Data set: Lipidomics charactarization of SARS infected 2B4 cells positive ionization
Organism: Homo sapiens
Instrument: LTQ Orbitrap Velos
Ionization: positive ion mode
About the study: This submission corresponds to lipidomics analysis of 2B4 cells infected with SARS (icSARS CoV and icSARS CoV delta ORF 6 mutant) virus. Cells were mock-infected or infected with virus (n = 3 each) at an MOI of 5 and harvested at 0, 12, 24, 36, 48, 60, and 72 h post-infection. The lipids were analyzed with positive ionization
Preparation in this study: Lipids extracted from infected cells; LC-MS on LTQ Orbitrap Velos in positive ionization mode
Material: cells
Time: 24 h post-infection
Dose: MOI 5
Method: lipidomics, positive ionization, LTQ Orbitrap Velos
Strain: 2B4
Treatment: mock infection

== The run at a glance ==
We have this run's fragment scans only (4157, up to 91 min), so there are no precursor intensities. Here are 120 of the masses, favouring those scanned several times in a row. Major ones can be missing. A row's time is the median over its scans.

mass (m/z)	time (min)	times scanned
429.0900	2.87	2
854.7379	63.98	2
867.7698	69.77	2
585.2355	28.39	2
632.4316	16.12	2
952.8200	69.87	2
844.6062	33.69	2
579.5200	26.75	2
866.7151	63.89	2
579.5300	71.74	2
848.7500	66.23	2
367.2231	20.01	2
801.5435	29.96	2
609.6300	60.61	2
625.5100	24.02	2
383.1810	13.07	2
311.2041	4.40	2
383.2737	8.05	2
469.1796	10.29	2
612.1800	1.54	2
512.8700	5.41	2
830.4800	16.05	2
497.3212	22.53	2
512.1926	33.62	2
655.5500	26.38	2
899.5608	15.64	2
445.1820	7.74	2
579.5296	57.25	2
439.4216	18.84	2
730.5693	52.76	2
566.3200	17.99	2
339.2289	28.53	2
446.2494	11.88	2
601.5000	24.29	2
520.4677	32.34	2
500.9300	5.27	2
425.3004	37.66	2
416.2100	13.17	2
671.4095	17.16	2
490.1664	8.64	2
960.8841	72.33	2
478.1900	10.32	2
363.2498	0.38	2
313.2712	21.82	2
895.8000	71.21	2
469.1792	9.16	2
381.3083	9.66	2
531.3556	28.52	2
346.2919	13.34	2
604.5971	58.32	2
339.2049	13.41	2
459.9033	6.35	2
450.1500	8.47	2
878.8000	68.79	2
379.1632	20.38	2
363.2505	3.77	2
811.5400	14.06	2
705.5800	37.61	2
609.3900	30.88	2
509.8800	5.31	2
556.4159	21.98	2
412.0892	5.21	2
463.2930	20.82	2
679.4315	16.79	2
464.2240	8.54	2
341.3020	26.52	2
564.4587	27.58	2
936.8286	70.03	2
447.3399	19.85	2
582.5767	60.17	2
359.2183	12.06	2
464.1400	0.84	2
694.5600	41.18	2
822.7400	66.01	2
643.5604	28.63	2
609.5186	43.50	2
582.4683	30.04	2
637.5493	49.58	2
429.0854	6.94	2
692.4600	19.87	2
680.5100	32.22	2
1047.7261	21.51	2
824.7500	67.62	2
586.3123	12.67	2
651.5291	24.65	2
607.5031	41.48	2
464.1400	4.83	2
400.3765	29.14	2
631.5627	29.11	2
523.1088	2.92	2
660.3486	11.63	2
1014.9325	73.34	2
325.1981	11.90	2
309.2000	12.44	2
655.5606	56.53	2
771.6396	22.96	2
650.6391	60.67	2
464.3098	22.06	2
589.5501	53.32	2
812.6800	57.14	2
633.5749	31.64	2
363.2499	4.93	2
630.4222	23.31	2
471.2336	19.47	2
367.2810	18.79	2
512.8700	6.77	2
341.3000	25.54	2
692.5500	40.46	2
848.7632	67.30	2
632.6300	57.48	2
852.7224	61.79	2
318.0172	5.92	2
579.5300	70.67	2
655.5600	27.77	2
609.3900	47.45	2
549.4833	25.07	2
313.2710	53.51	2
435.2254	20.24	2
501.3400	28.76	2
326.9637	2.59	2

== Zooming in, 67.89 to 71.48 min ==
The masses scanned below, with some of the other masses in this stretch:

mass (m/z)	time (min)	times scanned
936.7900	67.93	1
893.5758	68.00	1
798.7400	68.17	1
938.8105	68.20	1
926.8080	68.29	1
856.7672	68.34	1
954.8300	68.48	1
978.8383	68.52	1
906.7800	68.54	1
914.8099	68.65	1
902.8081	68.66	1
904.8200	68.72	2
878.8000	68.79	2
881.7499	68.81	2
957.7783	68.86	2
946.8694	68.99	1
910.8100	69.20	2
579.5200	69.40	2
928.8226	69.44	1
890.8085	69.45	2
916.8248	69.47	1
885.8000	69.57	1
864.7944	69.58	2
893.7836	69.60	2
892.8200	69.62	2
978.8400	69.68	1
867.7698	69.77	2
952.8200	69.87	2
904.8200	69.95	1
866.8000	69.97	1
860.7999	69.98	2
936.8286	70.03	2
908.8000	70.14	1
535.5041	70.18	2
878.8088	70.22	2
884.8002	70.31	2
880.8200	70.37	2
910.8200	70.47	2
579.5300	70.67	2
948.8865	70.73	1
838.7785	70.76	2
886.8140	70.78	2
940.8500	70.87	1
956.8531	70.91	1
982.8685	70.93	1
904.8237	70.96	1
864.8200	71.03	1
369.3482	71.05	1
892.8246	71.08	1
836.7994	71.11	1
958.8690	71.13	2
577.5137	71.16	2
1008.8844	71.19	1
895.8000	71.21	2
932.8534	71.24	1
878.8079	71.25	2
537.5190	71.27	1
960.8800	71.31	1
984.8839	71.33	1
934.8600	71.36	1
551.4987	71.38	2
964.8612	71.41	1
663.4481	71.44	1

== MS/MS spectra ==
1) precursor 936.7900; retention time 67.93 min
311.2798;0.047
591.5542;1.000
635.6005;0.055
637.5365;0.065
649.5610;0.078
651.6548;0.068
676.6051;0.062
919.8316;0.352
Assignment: Ion formula probably C60H106NO6+. A better scan would help confirm this. Estimated probability 0.75.
Fragment ions:
637.5365 C39H73O6+

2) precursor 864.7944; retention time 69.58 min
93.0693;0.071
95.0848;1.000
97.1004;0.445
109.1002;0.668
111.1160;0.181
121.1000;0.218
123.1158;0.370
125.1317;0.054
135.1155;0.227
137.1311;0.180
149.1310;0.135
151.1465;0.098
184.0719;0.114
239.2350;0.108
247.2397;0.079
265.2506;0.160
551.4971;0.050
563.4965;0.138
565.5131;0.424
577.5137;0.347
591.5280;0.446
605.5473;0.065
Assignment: triacylglycerol; TG 51:1; C54H102O6; [M+NH4]+.
Fragment ions:
605.5473 C39H73O4+
591.5280 C38H71O4+
577.5137 C37H69O4+
565.5131 C36H69O4+
563.4965 C36H67O4+
551.4971 C35H67O4+
265.2506 C18H33O+
247.2397 C18H31+
239.2350 C16H31O+
151.1465 C11H19+
149.1310 C11H17+
137.1311 C10H17+
135.1155 C10H15+
125.1317 C9H17+
123.1158 C9H15+
121.1000 C9H13+
111.1160 C8H15+
109.1002 C8H13+
97.1004 C7H13+
95.0848 C7H11+
93.0693 C7H9+

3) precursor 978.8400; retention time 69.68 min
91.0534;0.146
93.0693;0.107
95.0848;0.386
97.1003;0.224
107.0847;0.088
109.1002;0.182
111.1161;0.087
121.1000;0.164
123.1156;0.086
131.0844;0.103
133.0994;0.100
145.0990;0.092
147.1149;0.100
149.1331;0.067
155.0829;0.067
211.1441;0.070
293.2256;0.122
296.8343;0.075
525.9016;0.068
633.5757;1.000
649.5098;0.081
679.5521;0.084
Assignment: Likely formula C63H108O6 ([M+NH4]+, ion C63H112NO6+). Estimated probability 0.98.
Fragment ions:
633.5757 C41H77O4+
147.1149 C11H15+
133.0994 C10H13+
131.0844 C10H11+
123.1156 C9H15+
121.1000 C9H13+
111.1161 C8H15+
109.1002 C8H13+
107.0847 C8H11+
97.1003 C7H13+
95.0848 C7H11+
93.0693 C7H9+
91.0534 C7H7+

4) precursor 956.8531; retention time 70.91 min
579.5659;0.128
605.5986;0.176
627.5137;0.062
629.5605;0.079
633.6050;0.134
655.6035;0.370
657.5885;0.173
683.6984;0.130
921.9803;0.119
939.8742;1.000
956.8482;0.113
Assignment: Ion formula probably C61H114NO6+.

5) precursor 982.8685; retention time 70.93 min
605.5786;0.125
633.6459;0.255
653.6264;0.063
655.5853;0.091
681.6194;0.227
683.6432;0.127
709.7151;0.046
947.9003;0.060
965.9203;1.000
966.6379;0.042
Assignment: Ion formula probably C63H116NO6+. A better scan would help confirm this. Some main peaks are unassigned, so the spectrum may be mixed.

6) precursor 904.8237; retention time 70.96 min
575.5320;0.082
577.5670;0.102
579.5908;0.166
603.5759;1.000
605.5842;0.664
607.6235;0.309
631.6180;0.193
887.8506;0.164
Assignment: Ion formula probably C57H110NO6+. A better scan would help confirm this.

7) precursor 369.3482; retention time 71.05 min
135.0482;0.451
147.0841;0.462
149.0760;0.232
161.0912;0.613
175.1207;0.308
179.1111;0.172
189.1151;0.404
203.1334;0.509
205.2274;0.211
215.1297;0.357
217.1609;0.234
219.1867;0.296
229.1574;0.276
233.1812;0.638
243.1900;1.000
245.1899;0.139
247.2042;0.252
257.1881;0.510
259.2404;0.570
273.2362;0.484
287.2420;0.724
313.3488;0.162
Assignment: The ion is C27H45+. A better scan would help confirm this. Some main peaks are unassigned, so the spectrum may be mixed.

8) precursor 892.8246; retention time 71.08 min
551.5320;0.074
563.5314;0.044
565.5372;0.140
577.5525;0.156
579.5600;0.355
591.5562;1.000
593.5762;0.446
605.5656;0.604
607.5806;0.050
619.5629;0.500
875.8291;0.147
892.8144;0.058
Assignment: Ion formula probably C56H110NO6+. Estimated probability 0.64.
Fragment ions:
619.5629 C40H75O4+
577.5525 C38H73O3+

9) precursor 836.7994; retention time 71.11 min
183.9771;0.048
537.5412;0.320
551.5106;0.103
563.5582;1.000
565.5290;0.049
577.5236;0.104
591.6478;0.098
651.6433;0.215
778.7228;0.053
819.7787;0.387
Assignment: Ion formula probably C53H106NO5+.

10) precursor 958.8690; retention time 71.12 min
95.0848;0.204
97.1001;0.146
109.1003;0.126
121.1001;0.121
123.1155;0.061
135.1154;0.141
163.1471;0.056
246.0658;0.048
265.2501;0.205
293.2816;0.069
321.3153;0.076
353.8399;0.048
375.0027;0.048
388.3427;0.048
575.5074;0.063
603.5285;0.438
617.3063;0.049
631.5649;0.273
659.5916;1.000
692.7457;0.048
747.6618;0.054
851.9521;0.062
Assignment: triacylglycerol; TG 58:3; C61H112O6; [M+NH4]+.
Fragment ions:
659.5916 C43H79O4+
603.5285 C39H71O4+
293.2816 C20H37O+
265.2501 C18H33O+
163.1471 C12H19+
135.1154 C10H15+
123.1155 C9H15+
121.1001 C9H13+
109.1003 C8H13+
97.1001 C7H13+
95.0848 C7H11+

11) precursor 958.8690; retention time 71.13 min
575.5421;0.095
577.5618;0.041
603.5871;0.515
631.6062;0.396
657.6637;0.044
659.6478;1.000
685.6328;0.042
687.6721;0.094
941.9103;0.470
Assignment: The ion is C61H116NO6+. A better scan would help confirm this.

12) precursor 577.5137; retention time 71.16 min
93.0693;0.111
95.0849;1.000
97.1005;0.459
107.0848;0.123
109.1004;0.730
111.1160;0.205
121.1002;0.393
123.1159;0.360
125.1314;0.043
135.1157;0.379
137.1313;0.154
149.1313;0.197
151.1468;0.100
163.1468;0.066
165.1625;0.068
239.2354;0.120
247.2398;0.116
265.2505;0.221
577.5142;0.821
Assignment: The ion is C37H69O4+. Estimated probability 1.00.
Fragment ions:
577.5142 C37H69O4+ precursor
265.2505 C18H33O+
247.2398 C18H31+
239.2354 C16H31O+
165.1625 C12H21+
163.1468 C12H19+
151.1468 C11H19+
149.1313 C11H17+
137.1313 C10H17+
135.1157 C10H15+
125.1314 C9H17+
123.1159 C9H15+
121.1002 C9H13+
111.1160 C8H15+
109.1004 C8H13+
107.0848 C8H11+
97.1005 C7H13+
95.0849 C7H11+
93.0693 C7H9+

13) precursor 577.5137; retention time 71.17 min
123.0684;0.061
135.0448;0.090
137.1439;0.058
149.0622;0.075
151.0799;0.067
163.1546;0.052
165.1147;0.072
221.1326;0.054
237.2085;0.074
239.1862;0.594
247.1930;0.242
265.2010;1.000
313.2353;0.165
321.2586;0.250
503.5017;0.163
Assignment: The ion is C37H69O4+. A better scan would help confirm this.

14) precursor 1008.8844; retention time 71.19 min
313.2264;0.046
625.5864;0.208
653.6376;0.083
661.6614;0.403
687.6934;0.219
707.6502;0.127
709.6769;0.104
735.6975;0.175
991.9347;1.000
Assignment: Ion formula probably C65H118NO6+. Estimated probability 0.71.
Fragment ions:
735.6975 C51H91O2+
707.6502 C45H87O5+
687.6934 C47H91O2+
661.6614 C48H85+
653.6376 C42H85O4+
625.5864 C43H77O2+

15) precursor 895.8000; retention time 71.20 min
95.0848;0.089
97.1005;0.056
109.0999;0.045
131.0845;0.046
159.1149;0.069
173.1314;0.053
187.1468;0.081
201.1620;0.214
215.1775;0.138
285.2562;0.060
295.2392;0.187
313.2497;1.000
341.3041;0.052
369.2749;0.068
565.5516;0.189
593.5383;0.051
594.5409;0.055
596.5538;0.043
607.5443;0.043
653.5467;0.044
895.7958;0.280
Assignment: Likely formula C59H106O5 ([M+H]+, ion C59H107O5+). Estimated probability 0.90.
Fragment ions:
895.7958 C59H107O5+ precursor
653.5467 C43H73O4+
565.5516 C37H73O3+
369.2749 C25H37O2+
313.2497 C22H33O+
295.2392 C22H31+
285.2562 C21H33+
215.1775 C16H23+
201.1620 C15H21+
187.1468 C14H19+
173.1314 C13H17+
159.1149 C12H15+
131.0845 C10H11+
109.0999 C8H13+
97.1005 C7H13+
95.0848 C7H11+

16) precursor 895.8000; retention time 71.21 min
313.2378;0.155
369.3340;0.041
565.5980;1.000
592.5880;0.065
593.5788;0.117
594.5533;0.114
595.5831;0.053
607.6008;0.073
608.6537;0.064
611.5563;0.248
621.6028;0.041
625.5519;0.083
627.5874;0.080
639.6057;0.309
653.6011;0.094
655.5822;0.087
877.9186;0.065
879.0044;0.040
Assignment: The ion is C59H107O5+. A better scan would help confirm this. Some main peaks are unassigned, so the spectrum may be mixed.

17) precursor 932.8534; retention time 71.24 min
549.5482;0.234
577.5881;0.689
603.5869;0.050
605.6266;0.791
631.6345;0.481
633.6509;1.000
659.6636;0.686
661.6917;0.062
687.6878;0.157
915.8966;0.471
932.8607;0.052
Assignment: Ion formula probably C59H114NO6+.
Fragment ions:
932.8607 C59H114NO6+ precursor
659.6636 C45H87O2+
633.6509 C43H85O2+
631.6345 C43H83O2+
577.5881 C39H77O2+

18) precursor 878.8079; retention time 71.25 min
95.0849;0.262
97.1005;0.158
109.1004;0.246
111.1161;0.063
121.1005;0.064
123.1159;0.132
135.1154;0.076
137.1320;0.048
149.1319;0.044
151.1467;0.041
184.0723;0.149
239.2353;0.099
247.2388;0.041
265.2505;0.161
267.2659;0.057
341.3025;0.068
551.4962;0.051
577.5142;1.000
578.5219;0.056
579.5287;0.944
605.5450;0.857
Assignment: [M+NH4]+ of TG 52:1, C55H104O6 (rule-based lipid annotation).
Fragment ions:
605.5450 C39H73O4+
579.5287 C37H71O4+
577.5142 C37H69O4+
341.3025 C21H41O3+
267.2659 C18H35O+
265.2505 C18H33O+
239.2353 C16H31O+
151.1467 C11H19+
149.1319 C11H17+
137.1320 C10H17+
135.1154 C10H15+
123.1159 C9H15+
121.1005 C9H13+
111.1161 C8H15+
109.1004 C8H13+
97.1005 C7H13+
95.0849 C7H11+

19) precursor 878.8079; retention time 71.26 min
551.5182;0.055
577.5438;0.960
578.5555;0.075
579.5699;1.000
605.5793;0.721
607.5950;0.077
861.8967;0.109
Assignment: The ion is C55H108NO6+. A better scan would help confirm this.

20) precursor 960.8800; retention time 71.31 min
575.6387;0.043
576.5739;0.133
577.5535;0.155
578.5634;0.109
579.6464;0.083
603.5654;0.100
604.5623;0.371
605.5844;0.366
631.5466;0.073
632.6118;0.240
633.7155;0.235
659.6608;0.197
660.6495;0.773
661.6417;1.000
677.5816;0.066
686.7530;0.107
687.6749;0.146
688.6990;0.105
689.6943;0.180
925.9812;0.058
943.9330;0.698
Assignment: The ion is C61H116NO6+. What was isolated is the M+2 isotope of that ion.

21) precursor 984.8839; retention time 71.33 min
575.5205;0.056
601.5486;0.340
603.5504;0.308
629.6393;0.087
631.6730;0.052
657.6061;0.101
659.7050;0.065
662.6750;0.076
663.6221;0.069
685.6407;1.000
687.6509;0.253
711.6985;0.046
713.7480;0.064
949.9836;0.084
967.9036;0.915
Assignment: Ion formula probably C63H118NO6+. A better scan would help confirm this.

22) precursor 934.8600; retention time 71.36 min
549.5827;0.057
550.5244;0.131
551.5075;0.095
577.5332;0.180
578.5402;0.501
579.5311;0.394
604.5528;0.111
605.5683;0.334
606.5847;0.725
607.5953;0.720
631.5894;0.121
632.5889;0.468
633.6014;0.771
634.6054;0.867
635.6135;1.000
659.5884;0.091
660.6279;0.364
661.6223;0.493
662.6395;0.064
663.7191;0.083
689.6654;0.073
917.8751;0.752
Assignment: Ion formula probably C59H114NO6+. What was isolated is the M+2 isotope of that ion.

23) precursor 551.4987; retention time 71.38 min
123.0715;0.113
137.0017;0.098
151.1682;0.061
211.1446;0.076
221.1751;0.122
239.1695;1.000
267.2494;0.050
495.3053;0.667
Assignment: The ion is C35H67O4+. A better scan would help confirm this.

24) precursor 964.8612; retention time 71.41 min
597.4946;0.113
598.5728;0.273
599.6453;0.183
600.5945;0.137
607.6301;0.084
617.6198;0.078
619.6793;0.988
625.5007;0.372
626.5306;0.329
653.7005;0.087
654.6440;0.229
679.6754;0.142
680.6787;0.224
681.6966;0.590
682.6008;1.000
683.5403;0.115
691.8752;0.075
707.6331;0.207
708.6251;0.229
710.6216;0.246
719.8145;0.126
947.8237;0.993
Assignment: Ion formula probably C63H114NO5+. Another ion of the same compound would help confirm this.

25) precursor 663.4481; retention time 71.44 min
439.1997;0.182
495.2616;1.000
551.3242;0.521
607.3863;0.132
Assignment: Likely Tris(2,4-di-tert-butylphenyl)phosphate, CC(C)(C)c1ccc(OP(=O)(Oc2ccc(C(C)(C)C)cc2C(C)(C)C)Oc2ccc(C(C)(C)C)cc2C(C)(C)C)c(C(C)(C)C)c1 or a close isomer (C42H63O4P, [M+H]+). Estimated probability 0.75. Likely class: Organic phosphoric acids and derivatives.
Structure candidates for C42H63O4P [M+H]+, most likely first:
Tris(2,4-di-tert-butylphenyl)phosphate, CC(C)(C)c1ccc(OP(=O)(Oc2ccc(C(C)(C)C)cc2C(C)(C)C)Oc2ccc(C(C)(C)C)cc2C(C)(C)C)c(C(C)(C)C)c1, p=43%
tris(3,5-ditert-butylphenyl) phosphate, CC(C)(C)c1cc(OP(=O)(Oc2cc(C(C)(C)C)cc(C(C)(C)C)c2)Oc2cc(C(C)(C)C)cc(C(C)(C)C)c2)cc(C(C)(C)C)c1, p=4%
none of these, p=53%
Fragment ions:
607.3863 C38H56O4P+ (loss of C4H8)
551.3242 C34H48O4P+
495.2616 C30H40O4P+
439.1997 C26H32O4P+

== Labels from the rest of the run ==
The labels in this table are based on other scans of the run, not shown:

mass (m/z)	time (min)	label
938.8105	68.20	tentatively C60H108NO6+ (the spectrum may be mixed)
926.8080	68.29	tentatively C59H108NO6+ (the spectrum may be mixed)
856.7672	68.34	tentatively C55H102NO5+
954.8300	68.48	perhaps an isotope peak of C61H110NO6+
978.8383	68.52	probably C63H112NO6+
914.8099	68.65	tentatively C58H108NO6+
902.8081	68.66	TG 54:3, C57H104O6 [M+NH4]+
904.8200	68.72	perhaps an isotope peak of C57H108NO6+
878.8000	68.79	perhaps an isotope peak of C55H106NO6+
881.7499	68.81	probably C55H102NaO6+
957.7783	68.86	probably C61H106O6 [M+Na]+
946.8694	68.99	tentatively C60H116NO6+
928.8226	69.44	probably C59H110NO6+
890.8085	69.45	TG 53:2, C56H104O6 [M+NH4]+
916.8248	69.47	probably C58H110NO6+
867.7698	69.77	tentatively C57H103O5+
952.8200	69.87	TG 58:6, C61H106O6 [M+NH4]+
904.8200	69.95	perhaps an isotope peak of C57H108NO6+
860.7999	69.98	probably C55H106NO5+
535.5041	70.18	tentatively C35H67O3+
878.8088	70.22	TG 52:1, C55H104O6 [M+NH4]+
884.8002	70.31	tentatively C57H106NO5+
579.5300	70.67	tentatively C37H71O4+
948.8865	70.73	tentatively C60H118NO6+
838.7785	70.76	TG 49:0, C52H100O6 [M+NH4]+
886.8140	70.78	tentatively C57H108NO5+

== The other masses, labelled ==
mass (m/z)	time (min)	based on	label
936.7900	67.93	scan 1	tentatively C60H106NO6+
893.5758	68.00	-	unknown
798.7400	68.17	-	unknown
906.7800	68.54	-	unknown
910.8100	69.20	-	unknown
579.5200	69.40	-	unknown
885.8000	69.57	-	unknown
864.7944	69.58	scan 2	TG 51:1, C54H102O6 [M+NH4]+
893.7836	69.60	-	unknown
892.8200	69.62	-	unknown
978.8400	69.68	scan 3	probably C63H108O6 [M+NH4]+
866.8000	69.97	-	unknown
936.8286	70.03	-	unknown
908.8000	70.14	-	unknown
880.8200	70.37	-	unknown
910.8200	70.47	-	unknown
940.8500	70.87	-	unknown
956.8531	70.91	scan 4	tentatively C61H114NO6+
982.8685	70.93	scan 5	tentatively C63H116NO6+ (the spectrum may be mixed)
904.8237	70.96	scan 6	tentatively C57H110NO6+
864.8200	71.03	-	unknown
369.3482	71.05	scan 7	probably C27H45+ (the spectrum may be mixed)
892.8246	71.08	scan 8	tentatively C56H110NO6+
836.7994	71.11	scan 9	tentatively C53H106NO5+
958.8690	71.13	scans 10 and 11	TG 58:3, C61H112O6 [M+NH4]+
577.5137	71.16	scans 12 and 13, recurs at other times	C37H69O4+ (perhaps background, or a peak's tail)
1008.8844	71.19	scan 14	tentatively C65H118NO6+
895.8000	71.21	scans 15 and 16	probably C59H106O5 [M+H]+
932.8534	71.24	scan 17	tentatively C59H114NO6+
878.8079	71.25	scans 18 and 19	TG 52:1, C55H104O6 [M+NH4]+
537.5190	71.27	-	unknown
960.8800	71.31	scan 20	perhaps an isotope peak of C61H116NO6+
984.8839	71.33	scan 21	tentatively C63H118NO6+
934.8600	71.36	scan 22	perhaps an isotope peak of C59H114NO6+
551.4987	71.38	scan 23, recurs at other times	probably C35H67O4+ (perhaps background, or a peak's tail)
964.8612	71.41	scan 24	tentatively C63H114NO5+
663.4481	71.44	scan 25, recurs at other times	likely Tris(2,4-di-tert-butylphenyl)phosphate or an isomer, C42H63O4P [M+H]+, usually a lab contaminant (perhaps background, or a peak's tail)